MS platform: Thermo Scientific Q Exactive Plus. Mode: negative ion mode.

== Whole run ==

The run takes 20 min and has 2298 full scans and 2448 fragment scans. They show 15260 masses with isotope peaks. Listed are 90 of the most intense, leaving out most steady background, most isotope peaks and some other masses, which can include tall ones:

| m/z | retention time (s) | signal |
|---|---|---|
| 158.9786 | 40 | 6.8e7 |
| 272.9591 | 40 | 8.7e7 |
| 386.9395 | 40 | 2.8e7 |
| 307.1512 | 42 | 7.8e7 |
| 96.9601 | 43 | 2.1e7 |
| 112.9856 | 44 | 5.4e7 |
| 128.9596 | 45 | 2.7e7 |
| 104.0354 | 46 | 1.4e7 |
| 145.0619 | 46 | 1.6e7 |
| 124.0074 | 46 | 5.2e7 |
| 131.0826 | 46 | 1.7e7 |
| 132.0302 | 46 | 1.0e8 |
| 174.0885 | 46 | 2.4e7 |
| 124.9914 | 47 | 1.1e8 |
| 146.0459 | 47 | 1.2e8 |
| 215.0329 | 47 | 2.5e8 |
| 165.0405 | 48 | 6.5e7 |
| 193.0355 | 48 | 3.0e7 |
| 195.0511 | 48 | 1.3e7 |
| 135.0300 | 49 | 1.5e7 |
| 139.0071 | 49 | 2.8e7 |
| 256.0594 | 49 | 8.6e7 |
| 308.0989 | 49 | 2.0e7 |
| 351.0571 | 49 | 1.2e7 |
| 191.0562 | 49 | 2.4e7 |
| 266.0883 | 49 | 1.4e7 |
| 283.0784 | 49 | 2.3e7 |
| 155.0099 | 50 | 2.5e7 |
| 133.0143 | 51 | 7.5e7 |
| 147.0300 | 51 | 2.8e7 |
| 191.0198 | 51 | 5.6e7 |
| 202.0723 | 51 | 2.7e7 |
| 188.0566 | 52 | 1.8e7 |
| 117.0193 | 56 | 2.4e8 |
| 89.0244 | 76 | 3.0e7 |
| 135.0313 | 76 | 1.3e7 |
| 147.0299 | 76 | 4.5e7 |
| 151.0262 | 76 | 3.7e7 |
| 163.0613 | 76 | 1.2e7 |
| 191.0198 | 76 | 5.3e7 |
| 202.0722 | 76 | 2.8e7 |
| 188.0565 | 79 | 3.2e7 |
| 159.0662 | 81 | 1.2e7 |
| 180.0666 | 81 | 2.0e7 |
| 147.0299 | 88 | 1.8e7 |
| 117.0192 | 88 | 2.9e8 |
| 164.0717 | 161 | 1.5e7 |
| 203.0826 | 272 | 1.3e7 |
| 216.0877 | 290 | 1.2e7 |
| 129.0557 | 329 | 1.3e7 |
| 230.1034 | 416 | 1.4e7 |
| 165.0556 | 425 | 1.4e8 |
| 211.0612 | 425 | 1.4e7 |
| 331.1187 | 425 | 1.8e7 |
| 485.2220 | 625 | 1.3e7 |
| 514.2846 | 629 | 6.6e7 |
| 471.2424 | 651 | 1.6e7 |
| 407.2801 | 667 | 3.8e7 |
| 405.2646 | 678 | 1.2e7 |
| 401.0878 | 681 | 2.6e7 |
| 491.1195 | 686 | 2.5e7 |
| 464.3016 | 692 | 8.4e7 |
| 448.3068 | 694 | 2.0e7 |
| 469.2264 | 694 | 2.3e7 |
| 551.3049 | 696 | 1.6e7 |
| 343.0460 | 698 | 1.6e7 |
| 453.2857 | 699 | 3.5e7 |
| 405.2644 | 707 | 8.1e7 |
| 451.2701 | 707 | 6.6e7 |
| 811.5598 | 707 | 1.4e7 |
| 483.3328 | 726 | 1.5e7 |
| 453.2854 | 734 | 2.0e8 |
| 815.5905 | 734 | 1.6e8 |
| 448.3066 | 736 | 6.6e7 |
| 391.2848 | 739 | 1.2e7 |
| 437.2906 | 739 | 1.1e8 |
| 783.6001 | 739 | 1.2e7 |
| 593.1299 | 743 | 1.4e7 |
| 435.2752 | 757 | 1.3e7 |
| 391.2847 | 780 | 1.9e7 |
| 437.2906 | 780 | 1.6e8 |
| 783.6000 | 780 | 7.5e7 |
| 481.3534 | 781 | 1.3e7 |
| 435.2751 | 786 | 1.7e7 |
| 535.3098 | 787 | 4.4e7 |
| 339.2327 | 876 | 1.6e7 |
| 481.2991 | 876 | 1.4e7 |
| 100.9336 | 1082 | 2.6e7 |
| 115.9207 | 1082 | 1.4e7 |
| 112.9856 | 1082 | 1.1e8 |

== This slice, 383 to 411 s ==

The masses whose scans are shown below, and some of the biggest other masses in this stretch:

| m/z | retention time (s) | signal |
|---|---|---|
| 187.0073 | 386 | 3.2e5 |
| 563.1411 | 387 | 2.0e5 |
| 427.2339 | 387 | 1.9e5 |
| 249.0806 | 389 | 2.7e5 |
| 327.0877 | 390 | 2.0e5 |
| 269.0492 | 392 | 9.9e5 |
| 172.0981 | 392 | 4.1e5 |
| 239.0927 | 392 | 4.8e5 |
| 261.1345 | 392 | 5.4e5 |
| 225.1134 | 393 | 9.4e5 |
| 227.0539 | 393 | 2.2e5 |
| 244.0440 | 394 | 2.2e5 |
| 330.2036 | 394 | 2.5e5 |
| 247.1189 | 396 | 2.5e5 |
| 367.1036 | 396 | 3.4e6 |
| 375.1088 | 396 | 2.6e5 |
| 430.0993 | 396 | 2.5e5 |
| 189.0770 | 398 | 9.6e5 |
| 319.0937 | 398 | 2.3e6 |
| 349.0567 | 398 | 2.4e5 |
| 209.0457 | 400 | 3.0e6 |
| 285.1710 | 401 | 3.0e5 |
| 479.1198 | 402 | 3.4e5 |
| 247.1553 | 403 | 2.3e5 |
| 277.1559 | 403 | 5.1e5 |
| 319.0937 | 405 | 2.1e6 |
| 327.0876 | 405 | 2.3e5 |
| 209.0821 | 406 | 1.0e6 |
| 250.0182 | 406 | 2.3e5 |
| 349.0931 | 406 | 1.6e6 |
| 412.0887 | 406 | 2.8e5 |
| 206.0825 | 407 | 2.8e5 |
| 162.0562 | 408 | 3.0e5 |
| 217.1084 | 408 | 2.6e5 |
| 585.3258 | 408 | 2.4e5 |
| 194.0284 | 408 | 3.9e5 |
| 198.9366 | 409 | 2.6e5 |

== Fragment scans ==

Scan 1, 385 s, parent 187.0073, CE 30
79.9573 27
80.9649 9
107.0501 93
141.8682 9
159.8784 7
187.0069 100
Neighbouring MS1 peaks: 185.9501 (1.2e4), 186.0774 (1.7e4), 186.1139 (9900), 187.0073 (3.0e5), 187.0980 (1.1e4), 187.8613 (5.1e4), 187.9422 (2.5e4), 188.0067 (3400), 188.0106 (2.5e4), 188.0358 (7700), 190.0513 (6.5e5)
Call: Likely p-Cresol sulfate, Cc1ccc(OS(=O)(=O)O)cc1 (C7H8O4S, [M-H]-). Confidence 0.73. Class: Organic sulfuric acids and derivatives.
Assigned peaks: m/z 187.0069 precursor; m/z 107.0501 C7H7O- loss of SO3; m/z 80.9649 HO3S-
Structure candidates for C7H8O4S [M-H]-, most likely first: p-Cresol sulfate, Cc1ccc(OS(=O)(=O)O)cc1 (0.73); o-cresol sulfate, Cc1ccccc1OS(=O)(=O)O (0.05); not listed (0.22)

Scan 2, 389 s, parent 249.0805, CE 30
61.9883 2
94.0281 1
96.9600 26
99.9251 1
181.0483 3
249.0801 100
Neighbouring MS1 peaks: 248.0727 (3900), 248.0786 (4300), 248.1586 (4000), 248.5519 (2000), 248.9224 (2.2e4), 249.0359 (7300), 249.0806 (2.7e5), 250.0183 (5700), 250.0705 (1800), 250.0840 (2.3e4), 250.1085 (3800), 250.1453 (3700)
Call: Tentative composition C10H17O5S-. Confidence 0.66.
Assigned peaks: m/z 249.0801 precursor; m/z 96.9600 HO4S-

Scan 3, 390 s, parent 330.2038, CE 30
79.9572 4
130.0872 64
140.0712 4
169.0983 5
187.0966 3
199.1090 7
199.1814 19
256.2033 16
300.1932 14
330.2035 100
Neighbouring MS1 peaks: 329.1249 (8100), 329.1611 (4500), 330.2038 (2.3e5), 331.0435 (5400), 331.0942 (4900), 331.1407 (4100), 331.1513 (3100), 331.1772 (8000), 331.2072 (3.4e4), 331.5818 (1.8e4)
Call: Likely formula C15H29N3O5 ([M-H]-, ion C15H28N3O5-). Confidence 0.98. Class: Carboxylic acids and derivatives.
Assigned peaks: m/z 330.2035 precursor; m/z 300.1932 C14H26N3O4- loss of CH2O; m/z 256.2033 C13H26N3O2- loss of C2H2O3; m/z 199.1814 C11H23N2O-; m/z 199.1090 C9H15N2O3-; m/z 187.0966 C9H15O4-; m/z 169.0983 C8H13N2O2-; m/z 140.0712 C7H10NO2-; m/z 130.0872 C6H12NO2-
Structure candidates for C15H29N3O5 [M-H]-, most likely first: Ser-Leu-Leu, CC(C)CC(NC(=O)C(CC(C)C)NC(=O)C(N)CO)C(=O)O (0.06); Ser-Ile-Leu, CCC(C)C(NC(=O)C(N)CO)C(=O)NC(CC(C)C)C(=O)O (0.05); Ser-Ile-Ile, CCC(C)C(NC(=O)C(NC(=O)C(N)CO)C(C)CC)C(=O)O (0.04); Ser-Leu-Ile, CCC(C)C(NC(=O)C(CC(C)C)NC(=O)C(N)CO)C(=O)O (0.04); not listed (0.81)

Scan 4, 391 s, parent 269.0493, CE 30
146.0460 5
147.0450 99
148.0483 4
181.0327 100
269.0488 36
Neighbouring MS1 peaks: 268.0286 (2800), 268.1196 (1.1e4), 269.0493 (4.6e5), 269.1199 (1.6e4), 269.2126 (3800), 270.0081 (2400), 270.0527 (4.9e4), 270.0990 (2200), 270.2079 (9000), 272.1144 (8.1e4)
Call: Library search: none. Candidate ion formulas, none certain: C12H13O5S-, score 0.88. If right, neutral C12H14O5S, [M-H]-. Under C12H13O5S-: peaks explained: 181.0327 C9H9O2S-, 147.0450 C9H7O2-.

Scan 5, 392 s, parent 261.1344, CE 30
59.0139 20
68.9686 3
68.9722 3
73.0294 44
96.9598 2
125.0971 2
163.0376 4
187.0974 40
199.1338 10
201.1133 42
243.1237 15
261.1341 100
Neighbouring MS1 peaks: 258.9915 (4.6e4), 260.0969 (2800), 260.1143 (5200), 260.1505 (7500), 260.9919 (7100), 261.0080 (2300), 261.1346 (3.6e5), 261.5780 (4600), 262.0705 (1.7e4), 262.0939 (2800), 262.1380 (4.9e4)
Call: The ion is C12H21O6-. Confidence 1.00.
Assigned peaks: m/z 261.1341 precursor; m/z 243.1237 C12H19O5- loss of H2O; m/z 201.1133 C10H17O4- loss of C2H4O2; m/z 199.1338 C11H19O3- loss of CH2O3; m/z 187.0974 C9H15O4- loss of C3H6O2; m/z 125.0971 C8H13O-; m/z 73.0294 C3H5O2-; m/z 59.0139 C2H3O2-

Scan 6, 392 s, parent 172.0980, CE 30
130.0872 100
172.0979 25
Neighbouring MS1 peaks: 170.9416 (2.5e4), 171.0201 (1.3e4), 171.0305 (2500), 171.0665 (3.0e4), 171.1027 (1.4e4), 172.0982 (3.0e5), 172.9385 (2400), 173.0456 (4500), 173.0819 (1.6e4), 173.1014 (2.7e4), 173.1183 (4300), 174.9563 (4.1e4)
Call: Tentatively N-acetyl-l-leucine, CC(=O)NC(CC(C)C)C(=O)O or a related isomer (C8H15NO3, [M-H]-). Confidence 0.52. Class: Carboxylic acids and derivatives.
Assigned peaks: m/z 172.0979 precursor; m/z 130.0872 C6H12NO2- loss of C2H2O

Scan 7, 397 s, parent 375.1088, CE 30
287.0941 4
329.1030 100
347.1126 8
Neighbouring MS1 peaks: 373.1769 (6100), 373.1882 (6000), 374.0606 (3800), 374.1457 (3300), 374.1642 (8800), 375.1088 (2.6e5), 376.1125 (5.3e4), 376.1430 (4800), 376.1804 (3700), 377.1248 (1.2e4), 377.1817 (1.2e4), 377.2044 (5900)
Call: The ion is C19H19O8-. A better scan would help confirm this. Confidence 0.94.
Assigned peaks: m/z 347.1126 C18H19O7- loss of CO; m/z 329.1030 C18H17O6- loss of CH2O2

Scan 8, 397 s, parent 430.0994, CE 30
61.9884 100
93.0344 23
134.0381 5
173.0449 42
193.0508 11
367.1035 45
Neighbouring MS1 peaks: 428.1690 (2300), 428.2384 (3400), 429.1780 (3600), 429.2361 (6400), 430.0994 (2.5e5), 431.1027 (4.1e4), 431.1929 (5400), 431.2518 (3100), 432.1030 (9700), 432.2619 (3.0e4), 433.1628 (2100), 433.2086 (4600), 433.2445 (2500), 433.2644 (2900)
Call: The ion is best explained as C17H20NO12-.
Assigned peaks: m/z 193.0508 C10H9O4-; m/z 173.0449 C7H9O5-; m/z 93.0344 C6H5O-

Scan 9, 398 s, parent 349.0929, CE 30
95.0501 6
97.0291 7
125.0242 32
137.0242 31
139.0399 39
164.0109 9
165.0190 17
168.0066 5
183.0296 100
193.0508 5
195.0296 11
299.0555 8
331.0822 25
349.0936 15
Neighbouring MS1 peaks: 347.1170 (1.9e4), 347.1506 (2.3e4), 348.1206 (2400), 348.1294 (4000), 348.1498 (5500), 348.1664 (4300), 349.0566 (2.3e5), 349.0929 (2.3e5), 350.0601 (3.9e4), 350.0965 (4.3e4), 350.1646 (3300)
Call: Likely formula C17H18O8 ([M-H]-, ion C17H17O8-). Confidence 0.99.
Assigned peaks: m/z 349.0936 precursor; m/z 331.0822 C17H15O7- loss of H2O; m/z 299.0555 C16H11O6-; m/z 195.0296 C9H7O5-; m/z 193.0508 C10H9O4-; m/z 183.0296 C8H7O5-; m/z 165.0190 C8H5O4-; m/z 139.0399 C7H7O3-; m/z 137.0242 C7H5O3-; m/z 125.0242 C6H5O3-; m/z 97.0291 C5H5O2-; m/z 95.0501 C6H7O-
Structure candidates for C17H18O8 [M-H]-, most likely first: COc1ccc(C(O)C(O)C(=O)c2c(O)cc(O)cc2O)cc1OC (0.07); COc1cc(OC)c2c(c1)OC(c1cc(O)c(O)c(O)c1)C(O)C2O (0.03); COC1C(c2c(O)cc(O)cc2O)C(O)C1c1c(O)cc(O)cc1O (0.03); not listed (0.87)

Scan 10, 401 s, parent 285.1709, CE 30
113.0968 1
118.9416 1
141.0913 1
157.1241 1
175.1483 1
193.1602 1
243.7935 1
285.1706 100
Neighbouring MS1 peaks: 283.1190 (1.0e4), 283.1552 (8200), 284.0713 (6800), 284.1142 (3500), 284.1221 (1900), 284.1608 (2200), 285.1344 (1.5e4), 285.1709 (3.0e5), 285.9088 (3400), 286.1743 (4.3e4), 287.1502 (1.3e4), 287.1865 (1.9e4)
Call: The ion is C15H25O5-. Confidence 0.96.
Assigned peaks: m/z 285.1706 precursor; m/z 193.1602 C13H21O- loss of C2H4O4; m/z 175.1483 C13H19-; m/z 157.1241 C9H17O2-; m/z 141.0913 C8H13O2-; m/z 113.0968 C7H13O-

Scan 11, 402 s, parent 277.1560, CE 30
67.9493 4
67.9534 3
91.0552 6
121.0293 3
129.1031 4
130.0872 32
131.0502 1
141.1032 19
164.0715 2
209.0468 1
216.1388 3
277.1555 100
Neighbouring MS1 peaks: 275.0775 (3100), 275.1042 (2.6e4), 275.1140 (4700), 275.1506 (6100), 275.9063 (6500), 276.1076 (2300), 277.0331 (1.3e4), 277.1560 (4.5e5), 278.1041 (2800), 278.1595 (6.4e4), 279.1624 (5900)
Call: Tentatively H-Phe-Leu-OH, CC(C)CC(NC(=O)C(N)Cc1ccccc1)C(=O)O or a related isomer (C15H22N2O3, [M-H]-). Confidence 0.66. Class: Carboxylic acids and derivatives.
Assigned peaks: m/z 277.1555 precursor; m/z 216.1388 C14H18NO- loss of CH3NO2; m/z 164.0715 C9H10NO2-; m/z 141.1032 C7H13N2O-; m/z 131.0502 C9H7O-; m/z 130.0872 C6H12NO2-; m/z 129.1031 C6H13N2O-; m/z 121.0293 C7H5O2-; m/z 91.0552 C7H7-
Structure candidates for C15H22N2O3 [M-H]-, most likely first: H-Phe-Leu-OH, CC(C)CC(NC(=O)C(N)Cc1ccccc1)C(=O)O (0.13); Phenylalanylisoleucine, CCC(C)C(NC(=O)C(N)Cc1ccccc1)C(=O)O (0.12); not listed (0.75)

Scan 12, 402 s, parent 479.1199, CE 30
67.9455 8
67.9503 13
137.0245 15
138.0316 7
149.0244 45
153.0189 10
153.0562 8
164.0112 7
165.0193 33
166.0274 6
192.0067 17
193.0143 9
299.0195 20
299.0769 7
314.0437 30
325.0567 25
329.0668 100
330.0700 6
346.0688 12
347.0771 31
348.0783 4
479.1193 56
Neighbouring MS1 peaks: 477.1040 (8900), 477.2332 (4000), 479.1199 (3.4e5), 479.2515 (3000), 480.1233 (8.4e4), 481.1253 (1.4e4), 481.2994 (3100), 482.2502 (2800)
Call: Likely formula C22H24O12 ([M-H]-, ion C22H23O12-). Confidence 0.99.
Assigned peaks: m/z 479.1193 precursor; m/z 347.0771 C17H15O8-; m/z 346.0688 C17H14O8-•; m/z 329.0668 C17H13O7-; m/z 325.0567 C14H13O9-; m/z 314.0437 C16H10O7-•; m/z 299.0769 C13H15O8-; m/z 193.0143 C9H5O5-; m/z 165.0193 C8H5O4-; m/z 153.0562 C8H9O3-; m/z 153.0189 C7H5O4-; m/z 149.0244 C8H5O3-; m/z 137.0245 C7H5O3-

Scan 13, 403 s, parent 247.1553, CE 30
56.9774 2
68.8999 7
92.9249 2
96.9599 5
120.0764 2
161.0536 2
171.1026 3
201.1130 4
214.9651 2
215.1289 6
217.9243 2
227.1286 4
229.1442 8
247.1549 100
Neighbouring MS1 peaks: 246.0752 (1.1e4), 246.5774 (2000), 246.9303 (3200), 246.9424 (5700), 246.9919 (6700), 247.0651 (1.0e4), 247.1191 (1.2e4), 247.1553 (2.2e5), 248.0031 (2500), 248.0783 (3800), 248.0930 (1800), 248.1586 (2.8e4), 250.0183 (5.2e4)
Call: The ion is C12H23O5-.

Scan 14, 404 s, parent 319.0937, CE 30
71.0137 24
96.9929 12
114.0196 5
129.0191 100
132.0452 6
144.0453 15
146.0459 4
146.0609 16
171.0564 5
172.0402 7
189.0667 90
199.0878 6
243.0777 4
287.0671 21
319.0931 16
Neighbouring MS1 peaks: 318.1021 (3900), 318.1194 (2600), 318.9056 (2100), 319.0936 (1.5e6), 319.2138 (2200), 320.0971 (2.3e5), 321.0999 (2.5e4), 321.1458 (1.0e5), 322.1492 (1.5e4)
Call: The ion is C15H15N2O6-. Confidence 1.00. Class: Carboxylic acids and derivatives.
Assigned peaks: m/z 319.0931 precursor; m/z 287.0671 C14H11N2O5- loss of CH4O; m/z 243.0777 C13H11N2O3- loss of C2H4O3; m/z 199.0878 C12H11N2O-; m/z 189.0667 C10H9N2O2-; m/z 172.0402 C10H6NO2-; m/z 171.0564 C10H7N2O-; m/z 146.0609 C9H8NO-; m/z 146.0459 C5H8NO4-; m/z 144.0453 C9H6NO-; m/z 132.0452 C8H6NO-; m/z 129.0191 C5H5O4-; m/z 114.0196 C4H4NO3-; m/z 96.9929 C4HO3-; m/z 71.0137 C3H3O2-

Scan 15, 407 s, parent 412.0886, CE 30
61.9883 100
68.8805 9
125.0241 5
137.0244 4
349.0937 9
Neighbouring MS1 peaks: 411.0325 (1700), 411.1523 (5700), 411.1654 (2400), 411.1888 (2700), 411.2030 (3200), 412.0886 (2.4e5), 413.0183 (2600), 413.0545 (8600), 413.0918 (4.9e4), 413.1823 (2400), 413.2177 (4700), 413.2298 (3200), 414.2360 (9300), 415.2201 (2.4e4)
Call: Appears at about the same time as scan 9, and together they fit one molecule, C17H18O8, as [M-H]- there and [M+NO3]- here. So this ion is probably C17H18NO11-.
Assigned peaks: m/z 137.0244 C7H5O3-; m/z 125.0241 C6H5O3-

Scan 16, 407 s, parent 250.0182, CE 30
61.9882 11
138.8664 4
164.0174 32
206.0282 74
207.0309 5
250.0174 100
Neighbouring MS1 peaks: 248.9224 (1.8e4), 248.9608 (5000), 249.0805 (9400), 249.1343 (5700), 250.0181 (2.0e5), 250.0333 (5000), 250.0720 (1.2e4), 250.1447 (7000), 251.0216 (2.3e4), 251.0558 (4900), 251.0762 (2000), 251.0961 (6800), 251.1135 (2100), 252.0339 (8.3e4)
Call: The ion is C11H8NO4S-. Confidence 0.95.
Assigned peaks: m/z 250.0174 precursor; m/z 206.0282 C10H8NO2S- loss of CO2; m/z 164.0174 C8H6NOS- loss of C3H2O3

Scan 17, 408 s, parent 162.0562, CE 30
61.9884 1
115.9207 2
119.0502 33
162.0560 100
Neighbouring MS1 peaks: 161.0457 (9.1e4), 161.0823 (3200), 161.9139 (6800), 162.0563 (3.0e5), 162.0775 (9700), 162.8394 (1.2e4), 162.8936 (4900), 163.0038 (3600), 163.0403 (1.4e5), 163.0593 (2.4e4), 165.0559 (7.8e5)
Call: Likely formula C9H9NO2 ([M-H]-, ion C9H8NO2-). Confidence 0.90.
Assigned peaks: m/z 162.0560 precursor; m/z 119.0502 C8H7O- loss of HNCO

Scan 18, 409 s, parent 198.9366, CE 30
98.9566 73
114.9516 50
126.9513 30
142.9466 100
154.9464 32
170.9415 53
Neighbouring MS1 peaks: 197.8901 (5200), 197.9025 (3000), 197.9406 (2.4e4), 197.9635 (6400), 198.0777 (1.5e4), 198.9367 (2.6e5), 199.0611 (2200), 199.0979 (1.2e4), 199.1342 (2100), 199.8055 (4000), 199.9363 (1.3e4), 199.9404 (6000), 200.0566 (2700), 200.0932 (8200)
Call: Reads as inorganic or metal-containing ion. Confidence 0.80.

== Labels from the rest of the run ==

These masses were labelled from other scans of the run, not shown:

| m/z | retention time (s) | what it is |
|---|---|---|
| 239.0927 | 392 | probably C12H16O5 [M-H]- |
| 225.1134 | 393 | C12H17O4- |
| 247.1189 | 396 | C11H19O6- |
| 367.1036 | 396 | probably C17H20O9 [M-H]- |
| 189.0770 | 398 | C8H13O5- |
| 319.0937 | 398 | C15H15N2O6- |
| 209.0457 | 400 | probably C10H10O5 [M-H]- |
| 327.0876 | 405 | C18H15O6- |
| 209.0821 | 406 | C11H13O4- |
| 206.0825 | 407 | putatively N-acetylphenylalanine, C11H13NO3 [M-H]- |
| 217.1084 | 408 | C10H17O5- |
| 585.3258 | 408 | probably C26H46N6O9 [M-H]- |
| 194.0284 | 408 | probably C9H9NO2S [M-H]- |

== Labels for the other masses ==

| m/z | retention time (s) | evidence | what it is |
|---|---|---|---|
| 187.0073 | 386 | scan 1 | likely p-Cresol sulfate, C7H8O4S [M-H]- |
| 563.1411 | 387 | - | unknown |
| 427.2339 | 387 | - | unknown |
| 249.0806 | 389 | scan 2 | tentatively C10H17O5S- |
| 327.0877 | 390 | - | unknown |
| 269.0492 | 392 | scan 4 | unknown |
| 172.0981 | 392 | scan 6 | tentatively N-acetyl-l-leucine or an isomer, C8H15NO3 [M-H]- |
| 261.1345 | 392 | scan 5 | C12H21O6- |
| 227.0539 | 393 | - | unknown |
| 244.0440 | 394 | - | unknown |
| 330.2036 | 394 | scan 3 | probably C15H29N3O5 [M-H]- |
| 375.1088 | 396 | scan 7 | probably C19H19O8- |
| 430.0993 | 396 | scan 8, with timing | probably [M+NO3]- of the molecule that gives 367.1036 (C17H20O9) |
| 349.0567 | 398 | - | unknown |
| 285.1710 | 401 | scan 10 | C15H25O5- |
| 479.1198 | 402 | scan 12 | probably C22H24O12 [M-H]- |
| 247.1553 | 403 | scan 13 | probably C12H23O5- |
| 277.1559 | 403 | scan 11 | tentatively H-Phe-Leu-OH or an isomer, C15H22N2O3 [M-H]- |
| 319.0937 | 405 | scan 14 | C15H15N2O6- |
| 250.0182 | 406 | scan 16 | C11H8NO4S- |
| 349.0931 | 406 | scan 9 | probably C17H18O8 [M-H]- |
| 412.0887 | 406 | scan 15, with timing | probably [M+NO3]- of the molecule that gives 349.0931 (C17H18O8) |
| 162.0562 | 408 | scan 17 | probably C9H9NO2 [M-H]- |
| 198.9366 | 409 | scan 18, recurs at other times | probably an inorganic or metal-containing ion (perhaps background, or a peak's tail) |

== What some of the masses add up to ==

- At 396 s, 2 masses probably come from one molecule, C17H20O9: 367.1036 [M-H]- and 430.0993 [M+NO3]-.
- At 406 s, 2 masses probably come from one molecule, C17H18O8: 349.0931 [M-H]- and 412.0887 [M+NO3]-.